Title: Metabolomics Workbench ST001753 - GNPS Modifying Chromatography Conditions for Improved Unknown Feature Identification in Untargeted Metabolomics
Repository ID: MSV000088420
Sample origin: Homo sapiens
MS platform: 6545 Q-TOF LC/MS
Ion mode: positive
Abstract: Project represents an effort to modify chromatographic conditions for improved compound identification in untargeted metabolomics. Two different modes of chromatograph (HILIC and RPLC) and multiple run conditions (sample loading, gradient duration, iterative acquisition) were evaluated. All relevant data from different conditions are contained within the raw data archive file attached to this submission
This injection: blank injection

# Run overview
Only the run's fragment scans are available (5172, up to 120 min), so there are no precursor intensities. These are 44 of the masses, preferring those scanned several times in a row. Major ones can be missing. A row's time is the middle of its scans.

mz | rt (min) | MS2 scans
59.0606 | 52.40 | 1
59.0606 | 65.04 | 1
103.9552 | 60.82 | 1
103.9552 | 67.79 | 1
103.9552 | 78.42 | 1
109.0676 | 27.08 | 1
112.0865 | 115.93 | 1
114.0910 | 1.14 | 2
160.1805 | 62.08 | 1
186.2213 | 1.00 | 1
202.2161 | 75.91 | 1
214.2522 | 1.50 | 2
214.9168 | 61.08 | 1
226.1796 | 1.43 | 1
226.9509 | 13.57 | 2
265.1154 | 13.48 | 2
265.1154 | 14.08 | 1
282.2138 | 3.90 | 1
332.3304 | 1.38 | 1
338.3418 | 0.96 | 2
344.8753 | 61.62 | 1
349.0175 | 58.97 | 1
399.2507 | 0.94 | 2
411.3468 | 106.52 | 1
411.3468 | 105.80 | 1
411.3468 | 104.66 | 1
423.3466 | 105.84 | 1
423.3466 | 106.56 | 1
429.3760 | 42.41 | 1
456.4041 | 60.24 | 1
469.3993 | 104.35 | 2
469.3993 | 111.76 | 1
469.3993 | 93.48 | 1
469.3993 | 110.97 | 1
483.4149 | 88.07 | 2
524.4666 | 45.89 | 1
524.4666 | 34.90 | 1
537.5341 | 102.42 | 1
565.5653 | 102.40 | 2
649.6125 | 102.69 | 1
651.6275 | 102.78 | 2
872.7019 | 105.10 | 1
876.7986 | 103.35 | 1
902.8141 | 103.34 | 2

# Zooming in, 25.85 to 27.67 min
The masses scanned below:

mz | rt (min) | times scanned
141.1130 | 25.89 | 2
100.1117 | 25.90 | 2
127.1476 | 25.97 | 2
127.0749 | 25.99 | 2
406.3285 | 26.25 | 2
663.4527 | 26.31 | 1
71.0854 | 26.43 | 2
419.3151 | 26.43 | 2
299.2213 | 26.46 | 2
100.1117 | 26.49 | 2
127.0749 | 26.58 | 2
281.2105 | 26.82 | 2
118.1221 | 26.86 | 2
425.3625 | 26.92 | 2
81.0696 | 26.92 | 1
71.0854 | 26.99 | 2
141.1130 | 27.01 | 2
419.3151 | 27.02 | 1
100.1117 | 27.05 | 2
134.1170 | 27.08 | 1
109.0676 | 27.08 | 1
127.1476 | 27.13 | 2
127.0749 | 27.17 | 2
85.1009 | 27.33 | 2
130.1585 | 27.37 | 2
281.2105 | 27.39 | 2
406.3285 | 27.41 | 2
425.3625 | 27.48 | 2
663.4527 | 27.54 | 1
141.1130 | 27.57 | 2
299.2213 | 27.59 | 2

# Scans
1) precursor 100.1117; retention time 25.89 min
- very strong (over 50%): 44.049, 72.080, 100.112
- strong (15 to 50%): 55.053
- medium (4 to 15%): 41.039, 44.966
Likely formula C6H13N ([M+H]+, ion C6H14N+). Estimated probability 0.88.
Peak formulas, by exact mass:
100.112 = C6H14N+ precursor
72.080 = C4H10N+ loss of C2H4
44.049 = C2H6N+ loss of C4H8
41.039 = C3H5+ loss of C3H9N

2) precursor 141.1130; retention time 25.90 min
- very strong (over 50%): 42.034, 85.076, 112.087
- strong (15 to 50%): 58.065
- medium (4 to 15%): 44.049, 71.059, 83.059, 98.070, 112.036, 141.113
Level 2: Methenamine | C6H12N4 | [M+H]+ | N12CN3CN(CN(C3)C1)C2. Compound class: Organoheterocyclic compounds > Triazinanes.
Peak formulas, by exact mass:
141.113 = C6H13N4+ precursor
112.087 = C5H10N3+ loss of CH3N
85.076 = C4H9N2+ loss of C2H4N2
58.065 = C3H8N+ loss of C3H5N3
44.049 = C2H6N+ loss of C4H7N3
42.034 = C2H4N+ loss of C4H9N3

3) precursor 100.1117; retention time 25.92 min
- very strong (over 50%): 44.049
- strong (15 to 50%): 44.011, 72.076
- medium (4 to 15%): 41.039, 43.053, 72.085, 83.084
Ion formula C6H14N+; adduct and structure open. Estimated probability 0.95.
Peak formulas, by exact mass:
44.049 = C2H6N+ loss of C4H8
41.039 = C3H5+ loss of C3H9N

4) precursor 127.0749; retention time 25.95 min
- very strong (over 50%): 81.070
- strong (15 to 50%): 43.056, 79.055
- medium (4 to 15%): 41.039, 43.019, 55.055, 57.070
Ion formula C7H11O2+; adduct and structure open. Estimated probability 1.00.
Peak formulas, by exact mass:
81.070 = C6H9+ loss of CH2O2
79.055 = C6H7+ loss of CH4O2
57.070 = C4H9+ loss of C3H2O2
55.055 = C4H7+ loss of C3H4O2
43.019 = C2H3O+ loss of C5H8O
41.039 = C3H5+ loss of C4H6O2

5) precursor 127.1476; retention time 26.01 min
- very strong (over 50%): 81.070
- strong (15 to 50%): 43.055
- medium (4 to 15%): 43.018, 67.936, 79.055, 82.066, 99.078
Tentative composition C9H19+. The call may need more than this one scan. Some main peaks are unassigned, so the spectrum may be mixed.

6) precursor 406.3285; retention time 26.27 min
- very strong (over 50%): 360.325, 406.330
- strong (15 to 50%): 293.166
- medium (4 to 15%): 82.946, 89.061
Neutral losses: CH2O2 to 360.325. Small ions: 89.061 C4H9O2+. Formula candidates: C25H44NO3+, score 0.46; C20H44N3O5+, score 0.11. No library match.

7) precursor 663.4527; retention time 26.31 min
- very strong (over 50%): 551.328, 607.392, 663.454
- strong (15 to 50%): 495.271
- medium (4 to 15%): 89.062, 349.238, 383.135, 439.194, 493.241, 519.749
Tentative composition C42H64O4P+. The call may need more than this one scan. Estimated probability 0.67.
Peak formulas, by exact mass:
663.454 = C42H64O4P+ precursor
607.392 = C38H56O4P+ loss of C4H8
551.328 = C34H48O4P+
Structure candidates for C42H63O4P [M+H]+, most likely first:
Tris(2,4-di-tert-butylphenyl)phosphate, CC(C)(C)c1ccc(OP(=O)(Oc2ccc(C(C)(C)C)cc2C(C)(C)C)Oc2ccc(C(C)(C)C)cc2C(C)(C)C)c(C(C)(C)C)c1 (28%)
not listed (72%)

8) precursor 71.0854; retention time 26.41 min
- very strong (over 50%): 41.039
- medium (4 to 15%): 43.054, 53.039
Ion formula C5H11+; adduct and structure open. Estimated probability 1.00.
Peak formulas, by exact mass:
43.054 = C3H7+ loss of C2H4
41.039 = C3H5+ loss of C2H6

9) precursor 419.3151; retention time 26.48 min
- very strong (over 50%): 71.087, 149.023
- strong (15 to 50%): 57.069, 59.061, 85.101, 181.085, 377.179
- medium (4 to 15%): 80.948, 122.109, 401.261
Formula candidates: C26H43O4+, score 0.71. Top candidate: [M+H]+ of C26H42O4. Under C26H43O4+: fragments: 149.023 C8H5O3+, 85.101 C6H13+, 71.087 C5H11+, 57.069 C4H9+. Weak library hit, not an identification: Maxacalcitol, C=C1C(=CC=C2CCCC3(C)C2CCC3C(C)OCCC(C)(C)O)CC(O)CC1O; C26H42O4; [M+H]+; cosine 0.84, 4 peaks.

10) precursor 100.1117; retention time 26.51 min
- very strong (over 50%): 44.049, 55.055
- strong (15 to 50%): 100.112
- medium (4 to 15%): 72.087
Likely formula C6H13N ([M+H]+, ion C6H14N+). Estimated probability 0.98.
Peak formulas, by exact mass:
100.112 = C6H14N+ precursor
55.055 = C4H7+ loss of C2H7N
44.049 = C2H6N+ loss of C4H8
Structure candidates for C6H13N [M+H]+, most likely first:
Hexamethyleneimine, C1CCCNCC1 (32%)
1,2-dimethylcyclobutan-1-amine, CC1CCC1(C)N (7%)
not listed (61%)

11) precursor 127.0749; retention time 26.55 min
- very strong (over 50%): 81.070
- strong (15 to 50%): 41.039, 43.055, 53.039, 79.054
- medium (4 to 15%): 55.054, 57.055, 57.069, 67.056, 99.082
Ion formula C7H11O2+; adduct and structure open. Estimated probability 1.00.
Peak formulas, by exact mass:
81.070 = C6H9+ loss of CH2O2
79.054 = C6H7+ loss of CH4O2
57.069 = C4H9+ loss of C3H2O2
55.054 = C4H7+ loss of C3H4O2
53.039 = C4H5+ loss of C3H6O2
43.055 = C3H7+ loss of C4H4O2
41.039 = C3H5+ loss of C4H6O2

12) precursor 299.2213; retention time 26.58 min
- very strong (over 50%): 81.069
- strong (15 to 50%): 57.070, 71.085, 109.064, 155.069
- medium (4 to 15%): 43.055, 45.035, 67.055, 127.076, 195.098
Likely formula C17H30O4 ([M+H]+, ion C17H31O4+). Estimated probability 0.97.
Peak formulas, by exact mass:
127.076 = C7H11O2+
109.064 = C7H9O+
81.069 = C6H9+
71.085 = C5H11+
67.055 = C5H7+
57.070 = C4H9+
43.055 = C3H7+
Structure candidates for C17H30O4 [M+H]+, most likely first:
2-(7-methyloctoxycarbonyl)cyclohexane-1-carboxylic acid, CC(C)CCCCCCOC(=O)C1CCCCC1C(=O)O (in silico) (7%)
Mono-isononyl-cyclohexane-1,2-dicarboxylate, CCCCC(C)CCCOC(=O)C1CCCCC1C(=O)O (5%)
not listed (88%)

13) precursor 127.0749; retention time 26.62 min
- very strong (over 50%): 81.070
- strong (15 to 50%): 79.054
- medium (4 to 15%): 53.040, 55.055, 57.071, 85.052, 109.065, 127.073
Ion formula C7H11O2+; adduct and structure open. Estimated probability 1.00.
Peak formulas, by exact mass:
109.065 = C7H9O+ loss of H2O
81.070 = C6H9+ loss of CH2O2
79.054 = C6H7+ loss of CH4O2
57.071 = C4H9+ loss of C3H2O2
55.055 = C4H7+ loss of C3H4O2

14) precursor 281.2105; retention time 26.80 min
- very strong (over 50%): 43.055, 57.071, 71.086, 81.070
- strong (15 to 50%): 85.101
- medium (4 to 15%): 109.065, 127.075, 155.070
Ion formula C17H29O3+; adduct and structure open. Estimated probability 0.99.
Peak formulas, by exact mass:
155.070 = C8H11O3+
127.075 = C7H11O2+
109.065 = C7H9O+
85.101 = C6H13+
81.070 = C6H9+
71.086 = C5H11+
57.071 = C4H9+
43.055 = C3H7+

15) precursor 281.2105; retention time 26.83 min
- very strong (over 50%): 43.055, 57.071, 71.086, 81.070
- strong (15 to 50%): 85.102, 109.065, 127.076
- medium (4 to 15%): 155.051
Ion formula C17H29O3+; adduct and structure open. Estimated probability 0.99.
Peak formulas, by exact mass:
127.076 = C7H11O2+
109.065 = C7H9O+
85.102 = C6H13+
81.070 = C6H9+
71.086 = C5H11+
57.071 = C4H9+
43.055 = C3H7+

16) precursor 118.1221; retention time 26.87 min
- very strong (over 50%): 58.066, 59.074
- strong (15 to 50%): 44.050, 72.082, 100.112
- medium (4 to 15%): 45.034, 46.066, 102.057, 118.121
Level 3: C6H15NO | [M+H]+ | N,N-Diethylethanolamine or isomer | CCN(CC)CCO. Class: Organic nitrogen compounds / Organonitrogen compounds.
Peak formulas, by exact mass:
100.112 = C6H14N+ loss of H2O
72.082 = C4H10N+ loss of C2H6O
58.066 = C3H8N+ loss of C3H8O
46.066 = C2H8N+ loss of C4H8O
45.034 = C2H5O+ loss of C4H11N
44.050 = C2H6N+ loss of C4H10O

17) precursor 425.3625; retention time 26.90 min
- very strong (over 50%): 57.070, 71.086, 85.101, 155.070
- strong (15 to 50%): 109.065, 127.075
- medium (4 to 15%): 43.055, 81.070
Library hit: DINCH; C26H48O4; [M+H]+; CC(C)CCCCCCOC(=O)C1CCCCC1C(=O)OCCCCCCC(C)C. Stereochemistry is not determined.
Peak formulas, by exact mass:
155.070 = C8H11O3+
127.075 = C7H11O2+
109.065 = C7H9O+
85.101 = C6H13+ from *CCCC(C)C
81.070 = C6H9+
71.086 = C5H11+ from *CCC(C)C
57.070 = C4H9+ from *CC(C)C

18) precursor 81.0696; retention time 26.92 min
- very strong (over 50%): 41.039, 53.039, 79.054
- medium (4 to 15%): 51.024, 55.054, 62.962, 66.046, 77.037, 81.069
Tentative composition C6H9+. Estimated probability 0.73.
Peak formulas, by exact mass:
81.069 = C6H9+ precursor
55.054 = C4H7+ loss of C2H2
53.039 = C4H5+ loss of C2H4
51.024 = C4H3+ loss of C2H6
41.039 = C3H5+ loss of C3H4

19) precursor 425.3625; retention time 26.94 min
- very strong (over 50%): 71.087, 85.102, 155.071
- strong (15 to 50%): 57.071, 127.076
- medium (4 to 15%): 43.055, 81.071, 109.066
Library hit: DINCH; C26H48O4; [M+H]+; CC(C)CCCCCCOC(=O)C1CCCCC1C(=O)OCCCCCCC(C)C.
Peak formulas, by exact mass:
155.071 = C8H11O3+
127.076 = C7H11O2+
109.066 = C7H9O+
85.102 = C6H13+ from *CCCC(C)C
81.071 = C6H9+
71.087 = C5H11+ from *CCC(C)C

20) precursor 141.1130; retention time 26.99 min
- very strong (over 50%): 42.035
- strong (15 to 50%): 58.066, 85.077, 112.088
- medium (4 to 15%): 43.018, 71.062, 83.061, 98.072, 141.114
Tentative composition C6H13N4+. This ion alone may not settle the call.

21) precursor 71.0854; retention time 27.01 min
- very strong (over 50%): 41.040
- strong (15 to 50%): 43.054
Ion formula C5H11+; adduct and structure open. Estimated probability 1.00.
Peak formulas, by exact mass:
43.054 = C3H7+ loss of C2H4
41.040 = C3H5+ loss of C2H6

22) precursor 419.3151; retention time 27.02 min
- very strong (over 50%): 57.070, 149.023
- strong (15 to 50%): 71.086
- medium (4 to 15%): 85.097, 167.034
Formula candidates: C26H43O4+, score 0.81. Top candidate: [M+H]+ of C26H42O4. Under C26H43O4+: assigned ions: 167.034 C8H7O4+, 149.023 C8H5O3+, 71.086 C5H11+, 57.070 C4H9+. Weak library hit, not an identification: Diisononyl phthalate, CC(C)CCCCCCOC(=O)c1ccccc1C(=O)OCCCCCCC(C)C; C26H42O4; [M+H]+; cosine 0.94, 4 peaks.

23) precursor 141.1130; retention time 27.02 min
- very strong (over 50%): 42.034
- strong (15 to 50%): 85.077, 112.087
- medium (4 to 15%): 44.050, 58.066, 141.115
Neutral formula C6H12N4 ([M+H]+); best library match Methenamine, SMILES C1N2CN3CN1CN(C2)C3. (Organoheterocyclic compounds / Triazinanes).
Peak formulas, by exact mass:
141.115 = C6H13N4+ precursor
112.087 = C5H10N3+ loss of CH3N
85.077 = C4H9N2+ loss of C2H4N2
58.066 = C3H8N+ loss of C3H5N3
44.050 = C2H6N+ loss of C4H7N3
42.034 = C2H4N+ loss of C4H9N3

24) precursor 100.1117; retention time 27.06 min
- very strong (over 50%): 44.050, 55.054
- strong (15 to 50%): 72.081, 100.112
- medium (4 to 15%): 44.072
Likely formula C6H13N ([M+H]+, ion C6H14N+). Estimated probability 0.89.
Peak formulas, by exact mass:
100.112 = C6H14N+ precursor
72.081 = C4H10N+ loss of C2H4
55.054 = C4H7+ loss of C2H7N
44.050 = C2H6N+ loss of C4H8

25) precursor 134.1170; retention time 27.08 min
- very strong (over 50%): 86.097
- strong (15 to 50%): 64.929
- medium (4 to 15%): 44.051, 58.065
Likely formula C6H15NO2 ([M+H]+, ion C6H16NO2+). Estimated probability 0.91.
Peak formulas, by exact mass:
86.097 = C5H12N+ loss of CH4O2
58.065 = C3H8N+ loss of C3H8O2

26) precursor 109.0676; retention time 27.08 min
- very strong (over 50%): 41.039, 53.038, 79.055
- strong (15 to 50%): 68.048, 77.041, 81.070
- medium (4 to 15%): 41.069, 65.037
Neutral losses: CH4O to 77.041. Small ions: 41.039 C3H5+. No confident formula. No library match.

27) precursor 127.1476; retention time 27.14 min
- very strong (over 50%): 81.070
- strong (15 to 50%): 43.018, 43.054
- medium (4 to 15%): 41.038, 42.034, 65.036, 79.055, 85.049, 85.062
Tentative composition C9H19+. The call may need more than this one scan. Some main peaks are unassigned, so the spectrum may be mixed.

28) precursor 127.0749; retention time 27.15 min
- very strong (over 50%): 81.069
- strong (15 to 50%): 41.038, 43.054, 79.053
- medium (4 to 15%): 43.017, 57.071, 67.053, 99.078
Ion formula C7H11O2+; adduct and structure open. Estimated probability 1.00.
Peak formulas, by exact mass:
81.069 = C6H9+ loss of CH2O2
79.053 = C6H7+ loss of CH4O2
57.071 = C4H9+ loss of C3H2O2
43.054 = C3H7+ loss of C4H4O2
43.017 = C2H3O+ loss of C5H8O
41.038 = C3H5+ loss of C4H6O2

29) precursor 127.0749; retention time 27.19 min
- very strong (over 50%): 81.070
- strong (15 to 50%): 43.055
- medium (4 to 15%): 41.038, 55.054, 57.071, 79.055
Ion formula C7H11O2+; adduct and structure open. Estimated probability 1.00.
Peak formulas, by exact mass:
81.070 = C6H9+ loss of CH2O2
79.055 = C6H7+ loss of CH4O2
55.054 = C4H7+ loss of C3H4O2
43.055 = C3H7+ loss of C4H4O2
41.038 = C3H5+ loss of C4H6O2

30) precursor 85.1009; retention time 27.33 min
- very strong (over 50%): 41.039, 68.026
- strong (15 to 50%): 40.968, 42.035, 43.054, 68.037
Ion formula C6H13+; adduct and structure open.

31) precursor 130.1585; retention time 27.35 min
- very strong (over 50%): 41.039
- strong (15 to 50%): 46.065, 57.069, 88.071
Ion formula C8H20N+; adduct and structure open. Estimated probability 1.00. Class: Organonitrogen compounds.
Peak formulas, by exact mass:
57.069 = C4H9+ loss of C4H11N
46.065 = C2H8N+ loss of C6H12
41.039 = C3H5+

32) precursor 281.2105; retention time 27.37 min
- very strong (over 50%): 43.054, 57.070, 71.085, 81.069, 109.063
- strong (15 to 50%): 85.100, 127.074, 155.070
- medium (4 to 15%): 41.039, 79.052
Ion formula C17H29O3+; adduct and structure open. Estimated probability 0.99.
Peak formulas, by exact mass:
155.070 = C8H11O3+
85.100 = C6H13+
81.069 = C6H9+
71.085 = C5H11+
57.070 = C4H9+
43.054 = C3H7+
41.039 = C3H5+

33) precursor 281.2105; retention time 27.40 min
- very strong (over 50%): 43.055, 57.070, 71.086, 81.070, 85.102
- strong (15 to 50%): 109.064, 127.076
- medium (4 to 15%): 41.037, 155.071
Ion formula C17H29O3+; adduct and structure open. Estimated probability 0.99.
Peak formulas, by exact mass:
155.071 = C8H11O3+
127.076 = C7H11O2+
109.064 = C7H9O+
85.102 = C6H13+
81.070 = C6H9+
71.086 = C5H11+
57.070 = C4H9+
43.055 = C3H7+

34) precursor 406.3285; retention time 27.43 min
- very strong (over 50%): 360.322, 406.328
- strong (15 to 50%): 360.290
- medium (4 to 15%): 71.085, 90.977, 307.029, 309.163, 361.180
Tentative composition C23H45NNaO3+. Estimated probability 0.58.
Peak formulas, by exact mass:
406.328 = C23H45NNaO3+ precursor
360.322 = C22H43NNaO+ loss of CH2O2
360.290 = C21H39NNaO2+ loss of C2H6O
71.085 = C5H11+

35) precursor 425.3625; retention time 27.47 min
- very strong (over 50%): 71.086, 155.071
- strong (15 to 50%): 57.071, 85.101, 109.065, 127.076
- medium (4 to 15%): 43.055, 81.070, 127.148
Level 2: DINCH | C26H48O4 | [M+H]+ | CC(C)CCCCCCOC(=O)C1CCCCC1C(=O)OCCCCCCC(C)C.
Peak formulas, by exact mass:
155.071 = C8H11O3+
127.148 = C9H19+ from *CCCCCCC(C)C
127.076 = C7H11O2+
109.065 = C7H9O+
85.101 = C6H13+ from *CCCC(C)C
81.070 = C6H9+
71.086 = C5H11+ from *CCC(C)C
57.071 = C4H9+ from *CC(C)C

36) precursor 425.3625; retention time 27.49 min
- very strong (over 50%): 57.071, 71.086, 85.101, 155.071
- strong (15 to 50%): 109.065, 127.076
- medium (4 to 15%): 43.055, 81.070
C26H48O4, seen as [M+H]+. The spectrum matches DINCH, CC(C)CCCCCCOC(=O)C1CCCCC1C(=O)OCCCCCCC(C)C (MSI level 2). Isomers are not excluded.
Peak formulas, by exact mass:
155.071 = C8H11O3+
127.076 = C7H11O2+
109.065 = C7H9O+
85.101 = C6H13+ from *CCCC(C)C
81.070 = C6H9+
71.086 = C5H11+ from *CCC(C)C
57.071 = C4H9+ from *CC(C)C

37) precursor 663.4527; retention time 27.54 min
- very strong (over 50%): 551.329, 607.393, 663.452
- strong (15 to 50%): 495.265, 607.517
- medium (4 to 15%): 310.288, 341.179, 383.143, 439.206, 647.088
C42H63O4P, seen as [M+H]+; assigned to Tris(2,4-di-tert-butylphenyl)phosphate, CC(C)(C)c1ccc(OP(=O)(Oc2ccc(C(C)(C)C)cc2C(C)(C)C)Oc2ccc(C(C)(C)C)cc2C(C)(C)C)c(C(C)(C)C)c1. Estimated probability 0.90. Class: Organic phosphoric acids and derivatives.
Peak formulas, by exact mass:
663.452 = C42H64O4P+ precursor
607.393 = C38H56O4P+ loss of C4H8
551.329 = C34H48O4P+
495.265 = C30H40O4P+
439.206 = C26H32O4P+
383.143 = C22H24O4P+
Structure candidates for C42H63O4P [M+H]+, most likely first:
Tris(2,4-di-tert-butylphenyl)phosphate, CC(C)(C)c1ccc(OP(=O)(Oc2ccc(C(C)(C)C)cc2C(C)(C)C)Oc2ccc(C(C)(C)C)cc2C(C)(C)C)c(C(C)(C)C)c1 (90%)
not listed (10%)

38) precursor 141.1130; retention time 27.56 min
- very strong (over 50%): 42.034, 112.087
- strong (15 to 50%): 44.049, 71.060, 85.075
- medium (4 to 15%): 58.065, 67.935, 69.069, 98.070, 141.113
[M+H]+, C6H12N4, C1N2CN3CN1CN(C2)C3, Methenamine [level 2]. (Triazinanes).
Peak formulas, by exact mass:
141.113 = C6H13N4+ precursor
112.087 = C5H10N3+ loss of CH3N
71.060 = C3H7N2+ loss of C3H6N2
58.065 = C3H8N+ loss of C3H5N3
44.049 = C2H6N+ loss of C4H7N3
42.034 = C2H4N+ loss of C4H9N3

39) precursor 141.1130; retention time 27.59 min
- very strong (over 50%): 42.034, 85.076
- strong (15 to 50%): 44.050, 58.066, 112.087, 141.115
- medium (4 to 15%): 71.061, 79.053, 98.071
[M+H]+, C6H12N4, C1N2CN3CN1CN(C2)C3, Methenamine [level 2]. Compound class: Organoheterocyclic compounds > Triazinanes.
Peak formulas, by exact mass:
141.115 = C6H13N4+ precursor
112.087 = C5H10N3+ loss of CH3N
98.071 = C4H8N3+ loss of C2H5N
85.076 = C4H9N2+ loss of C2H4N2
71.061 = C3H7N2+ loss of C3H6N2
58.066 = C3H8N+ loss of C3H5N3
44.050 = C2H6N+ loss of C4H7N3
42.034 = C2H4N+ loss of C4H9N3

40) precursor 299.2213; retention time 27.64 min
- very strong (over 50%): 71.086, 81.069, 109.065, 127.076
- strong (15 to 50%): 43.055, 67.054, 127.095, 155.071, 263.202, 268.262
Likely formula C17H30O4 ([M+H]+, ion C17H31O4+). Estimated probability 0.94.
Peak formulas, by exact mass:
263.202 = C17H27O2+ loss of 2 H2O
155.071 = C8H11O3+
127.076 = C7H11O2+
109.065 = C7H9O+
81.069 = C6H9+
71.086 = C5H11+
67.054 = C5H7+
43.055 = C3H7+
Structure candidates for C17H30O4 [M+H]+, most likely first:
2-(7-methyloctoxycarbonyl)cyclohexane-1-carboxylic acid, CC(C)CCCCCCOC(=O)C1CCCCC1C(=O)O (in silico) (7%)
Mono-isononyl-cyclohexane-1,2-dicarboxylate, CCCCC(C)CCCOC(=O)C1CCCCC1C(=O)O (5%)
not listed (88%)

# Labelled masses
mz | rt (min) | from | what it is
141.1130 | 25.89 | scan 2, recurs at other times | putatively Methenamine, C6H12N4 [M+H]+, usually a lab contaminant (perhaps background, or a peak's tail)
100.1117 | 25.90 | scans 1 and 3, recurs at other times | probably C6H13N [M+H]+ (perhaps background, or a peak's tail)
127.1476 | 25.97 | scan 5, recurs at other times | tentatively C9H19+ (the spectrum may be mixed) (perhaps background, or a peak's tail)
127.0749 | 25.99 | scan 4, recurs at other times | C7H11O2+ (perhaps background, or a peak's tail)
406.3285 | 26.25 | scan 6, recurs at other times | no label (perhaps background, or a peak's tail)
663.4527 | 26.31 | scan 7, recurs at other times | tentatively C42H64O4P+ (perhaps background, or a peak's tail)
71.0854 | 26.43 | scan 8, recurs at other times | C5H11+ (perhaps background, or a peak's tail)
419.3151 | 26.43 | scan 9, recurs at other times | no label (perhaps background, or a peak's tail)
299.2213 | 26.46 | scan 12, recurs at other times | probably C17H30O4 [M+H]+ (perhaps background, or a peak's tail)
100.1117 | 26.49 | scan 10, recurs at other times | probably C6H13N [M+H]+ (perhaps background, or a peak's tail)
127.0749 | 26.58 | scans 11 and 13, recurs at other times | C7H11O2+ (perhaps background, or a peak's tail)
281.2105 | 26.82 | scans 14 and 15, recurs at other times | C17H29O3+ (perhaps background, or a peak's tail)
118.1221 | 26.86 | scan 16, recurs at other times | tentatively N,N-Diethylethanolamine or an isomer, C6H15NO [M+H]+, usually a lab contaminant (perhaps background, or a peak's tail)
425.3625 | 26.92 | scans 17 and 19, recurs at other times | putatively DINCH, C26H48O4 [M+H]+, usually a lab contaminant (perhaps background, or a peak's tail)
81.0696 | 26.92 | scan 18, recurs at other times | tentatively C6H9+ (perhaps background, or a peak's tail)
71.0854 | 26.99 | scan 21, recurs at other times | C5H11+ (perhaps background, or a peak's tail)
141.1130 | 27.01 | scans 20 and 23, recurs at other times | putatively Methenamine, C6H12N4 [M+H]+, usually a lab contaminant (perhaps background, or a peak's tail)
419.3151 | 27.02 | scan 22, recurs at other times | no label (perhaps background, or a peak's tail)
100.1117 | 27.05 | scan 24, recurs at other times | probably C6H13N [M+H]+ (perhaps background, or a peak's tail)
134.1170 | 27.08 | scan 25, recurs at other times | probably C6H15NO2 [M+H]+ (perhaps background, or a peak's tail)
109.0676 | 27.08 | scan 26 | no label
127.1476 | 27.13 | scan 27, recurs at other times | tentatively C9H19+ (the spectrum may be mixed) (perhaps background, or a peak's tail)
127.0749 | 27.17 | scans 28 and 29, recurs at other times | C7H11O2+ (perhaps background, or a peak's tail)
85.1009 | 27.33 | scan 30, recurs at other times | probably C6H13+ (perhaps background, or a peak's tail)
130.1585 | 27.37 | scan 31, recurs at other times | C8H20N+ (perhaps background, or a peak's tail)
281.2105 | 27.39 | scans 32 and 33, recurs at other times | C17H29O3+ (perhaps background, or a peak's tail)
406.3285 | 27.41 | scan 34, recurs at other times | tentatively C23H45NNaO3+ (perhaps background, or a peak's tail)
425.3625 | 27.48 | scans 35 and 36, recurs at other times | putatively DINCH, C26H48O4 [M+H]+, usually a lab contaminant (perhaps background, or a peak's tail)
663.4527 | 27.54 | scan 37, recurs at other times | Tris(2,4-di-tert-butylphenyl)phosphate, C42H63O4P [M+H]+, usually a lab contaminant (perhaps background, or a peak's tail)
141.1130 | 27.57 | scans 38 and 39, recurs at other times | putatively Methenamine, C6H12N4 [M+H]+, usually a lab contaminant (perhaps background, or a peak's tail)
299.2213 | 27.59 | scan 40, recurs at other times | probably C17H30O4 [M+H]+ (perhaps background, or a peak's tail)